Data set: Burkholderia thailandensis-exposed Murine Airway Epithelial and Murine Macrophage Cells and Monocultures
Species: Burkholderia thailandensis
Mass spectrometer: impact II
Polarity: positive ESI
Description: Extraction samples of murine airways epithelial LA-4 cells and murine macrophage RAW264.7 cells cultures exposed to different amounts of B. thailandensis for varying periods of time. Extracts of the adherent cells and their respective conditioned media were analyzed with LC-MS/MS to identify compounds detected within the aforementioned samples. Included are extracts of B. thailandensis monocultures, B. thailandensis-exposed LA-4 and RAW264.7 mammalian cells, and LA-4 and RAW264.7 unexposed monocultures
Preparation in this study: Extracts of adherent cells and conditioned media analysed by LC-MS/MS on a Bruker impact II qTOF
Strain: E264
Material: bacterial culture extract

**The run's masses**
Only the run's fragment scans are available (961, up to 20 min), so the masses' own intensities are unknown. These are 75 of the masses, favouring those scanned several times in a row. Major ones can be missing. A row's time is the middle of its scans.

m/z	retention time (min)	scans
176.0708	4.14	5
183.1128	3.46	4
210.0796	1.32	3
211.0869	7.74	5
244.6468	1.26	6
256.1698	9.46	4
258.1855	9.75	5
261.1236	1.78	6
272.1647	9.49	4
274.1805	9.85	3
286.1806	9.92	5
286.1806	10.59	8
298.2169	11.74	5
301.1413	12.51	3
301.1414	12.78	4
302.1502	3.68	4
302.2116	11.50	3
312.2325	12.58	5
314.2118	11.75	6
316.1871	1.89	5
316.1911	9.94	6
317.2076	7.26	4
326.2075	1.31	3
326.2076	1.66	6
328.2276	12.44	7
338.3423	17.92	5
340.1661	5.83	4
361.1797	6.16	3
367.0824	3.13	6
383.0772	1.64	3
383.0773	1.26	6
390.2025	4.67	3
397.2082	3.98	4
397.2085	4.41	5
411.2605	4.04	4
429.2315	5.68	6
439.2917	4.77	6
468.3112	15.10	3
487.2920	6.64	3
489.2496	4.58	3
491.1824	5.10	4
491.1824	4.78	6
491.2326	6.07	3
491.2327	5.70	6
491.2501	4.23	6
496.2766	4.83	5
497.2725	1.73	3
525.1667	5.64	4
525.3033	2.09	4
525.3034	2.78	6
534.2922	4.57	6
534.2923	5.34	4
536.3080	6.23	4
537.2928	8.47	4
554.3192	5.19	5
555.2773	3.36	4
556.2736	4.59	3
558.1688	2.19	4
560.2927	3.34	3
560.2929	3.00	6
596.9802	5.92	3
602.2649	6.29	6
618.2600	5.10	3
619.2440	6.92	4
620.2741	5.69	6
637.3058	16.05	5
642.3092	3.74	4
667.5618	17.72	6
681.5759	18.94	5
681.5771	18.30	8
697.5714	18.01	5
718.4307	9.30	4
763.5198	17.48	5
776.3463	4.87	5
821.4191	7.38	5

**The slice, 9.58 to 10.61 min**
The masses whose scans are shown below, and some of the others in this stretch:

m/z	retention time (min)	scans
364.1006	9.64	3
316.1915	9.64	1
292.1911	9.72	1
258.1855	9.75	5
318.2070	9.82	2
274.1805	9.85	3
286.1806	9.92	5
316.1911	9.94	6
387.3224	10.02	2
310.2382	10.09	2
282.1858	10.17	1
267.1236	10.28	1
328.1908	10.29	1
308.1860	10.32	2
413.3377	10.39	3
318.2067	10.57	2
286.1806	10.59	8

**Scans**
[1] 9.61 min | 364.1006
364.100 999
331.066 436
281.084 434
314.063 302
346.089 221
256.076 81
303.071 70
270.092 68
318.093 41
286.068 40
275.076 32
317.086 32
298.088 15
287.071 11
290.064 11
Ion C21H18NO3S+, likely [M+H]+ of C21H17NO3S; structure open.

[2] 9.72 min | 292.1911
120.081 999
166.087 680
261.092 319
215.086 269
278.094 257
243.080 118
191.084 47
[M+H]+ of C17H25NO3; best candidate, uncertain: Phe-C8:0, CCCCCCCC(=O)NC(Cc1ccccc1)C(=O)O.
Structure candidates for C17H25NO3 [M+H]+, most likely first: Phe-C8:0, CCCCCCCC(=O)NC(Cc1ccccc1)C(=O)O, p=67%; not listed, p=33%

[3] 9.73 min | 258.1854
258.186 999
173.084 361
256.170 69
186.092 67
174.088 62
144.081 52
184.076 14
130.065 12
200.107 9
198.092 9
[M+H]+ of C17H23NO, probably HMHQ, CCCCCCCc1[nH]c2ccccc2c(=O)c1C.
Structure candidates for C17H23NO [M+H]+, most likely first: HMHQ, CCCCCCCc1[nH]c2ccccc2c(=O)c1C, p=82%; not listed, p=18%

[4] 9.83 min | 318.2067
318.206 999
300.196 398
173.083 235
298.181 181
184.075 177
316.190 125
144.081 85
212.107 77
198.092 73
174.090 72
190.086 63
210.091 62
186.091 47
Level 4: C19H28NO3+.

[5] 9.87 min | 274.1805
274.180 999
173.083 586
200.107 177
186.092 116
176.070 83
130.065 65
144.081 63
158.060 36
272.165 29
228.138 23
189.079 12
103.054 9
Ion C17H24NO2+, likely [M+H]+ of C17H23NO2; structure open.
Structure candidates for C17H23NO2 [M+H]+, most likely first: CCCCCCCc1c(C)c(O)c2ccccc2[n+]1[O-] (in silico), p=13%; 3-heptyl-1-hydroxy-2-methylquinolin-4-one, CCCCCCCc1c(C)n(O)c2ccccc2c1=O, p=7%; 2-n-octyl-4-hydroxyquinoline N-oxide, CCCCCCCCc1cc(O)c2ccccc2[n+]1[O-], p=6%; not listed, p=74%

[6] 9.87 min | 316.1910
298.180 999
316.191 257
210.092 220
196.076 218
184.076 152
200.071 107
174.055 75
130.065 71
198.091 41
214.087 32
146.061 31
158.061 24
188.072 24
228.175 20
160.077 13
Precursor loses H2O to 298.180. Ion C19H26NO3+, likely [M+H]+ of C19H25NO3; structure open.

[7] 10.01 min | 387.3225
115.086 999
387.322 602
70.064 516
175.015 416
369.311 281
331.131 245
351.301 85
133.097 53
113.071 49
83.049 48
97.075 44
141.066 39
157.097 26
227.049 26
Precursor loses H2O to 369.311. [M+H]+ of C21H42N2O4; a weak lead is 3-hydroxyhexadecanoyl ornithine, CCCCCCCCCCCCCC(O)CC(=O)NC(CCCN)C(=O)O or something close to it.

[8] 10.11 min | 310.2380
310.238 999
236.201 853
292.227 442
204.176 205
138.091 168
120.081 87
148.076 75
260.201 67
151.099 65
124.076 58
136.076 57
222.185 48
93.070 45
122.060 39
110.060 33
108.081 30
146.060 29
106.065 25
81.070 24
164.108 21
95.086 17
Composition C18H32NO3+; not identified further.

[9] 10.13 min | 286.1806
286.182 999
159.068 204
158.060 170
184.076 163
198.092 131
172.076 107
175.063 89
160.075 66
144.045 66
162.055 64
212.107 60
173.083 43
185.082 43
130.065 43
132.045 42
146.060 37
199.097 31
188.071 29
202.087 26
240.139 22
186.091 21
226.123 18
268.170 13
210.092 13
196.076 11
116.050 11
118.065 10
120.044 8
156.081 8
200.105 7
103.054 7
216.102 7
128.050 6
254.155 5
C18H23NO2, [M+H]+, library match (level 2). SMILES CCCCCC=CCc1c(C)c(O)c2ccccc2[n+]1[O-]

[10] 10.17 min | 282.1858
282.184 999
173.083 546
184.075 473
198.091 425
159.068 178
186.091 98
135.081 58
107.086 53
Ion C19H24NO+; neutral C19H23NO, RDBE 9; structure open.

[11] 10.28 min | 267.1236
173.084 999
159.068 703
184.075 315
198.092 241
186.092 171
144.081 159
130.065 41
Reads as calcium adduct ion (CaC8H23N2O5+).

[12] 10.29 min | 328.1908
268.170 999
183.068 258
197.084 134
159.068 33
Composition C20H26NO3+; not identified further.

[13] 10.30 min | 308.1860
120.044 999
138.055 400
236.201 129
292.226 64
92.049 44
Ion C17H26NO4+, likely [M+H]+ of C17H25NO4; structure open. Likely class: Benzene and substituted derivatives.
Structure candidates for C17H25NO4 [M+H]+, most likely first: O=C(CCCCCCCCCO)Nc1ccccc1C(=O)O (in silico), p=15%; not listed, p=85%

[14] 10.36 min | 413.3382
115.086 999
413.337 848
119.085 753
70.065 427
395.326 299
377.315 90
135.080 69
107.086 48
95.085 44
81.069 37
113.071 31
Ion C23H45N2O4+, likely [M+H]+ of C23H44N2O4; structure open.

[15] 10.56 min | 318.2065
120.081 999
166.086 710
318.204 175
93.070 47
Composition C19H28NO3+; not identified further.

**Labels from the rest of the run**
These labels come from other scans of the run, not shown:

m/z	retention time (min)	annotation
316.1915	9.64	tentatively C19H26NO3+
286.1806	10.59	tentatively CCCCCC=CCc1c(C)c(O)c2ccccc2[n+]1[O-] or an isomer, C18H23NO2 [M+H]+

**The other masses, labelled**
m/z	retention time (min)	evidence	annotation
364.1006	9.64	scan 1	probably C21H17NO3S [M+H]+
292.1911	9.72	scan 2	tentatively Phe-C8:0, C17H25NO3 [M+H]+
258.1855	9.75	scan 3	likely HMHQ, C17H23NO [M+H]+
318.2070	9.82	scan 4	C19H28NO3+
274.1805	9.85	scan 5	probably C17H23NO2 [M+H]+
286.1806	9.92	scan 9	putatively CCCCCC=CCc1c(C)c(O)c2ccccc2[n+]1[O-], C18H23NO2 [M+H]+
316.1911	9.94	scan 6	probably C19H25NO3 [M+H]+
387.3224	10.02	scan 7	tentatively 3-hydroxyhexadecanoyl ornithine or an isomer, C21H42N2O4 [M+H]+
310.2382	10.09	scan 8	C18H32NO3+
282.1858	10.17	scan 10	C19H24NO+
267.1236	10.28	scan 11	probably a calcium adduct ion
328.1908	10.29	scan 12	C20H26NO3+
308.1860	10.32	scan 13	probably C17H25NO4 [M+H]+
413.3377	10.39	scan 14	probably C23H44N2O4 [M+H]+
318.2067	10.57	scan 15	C19H28NO3+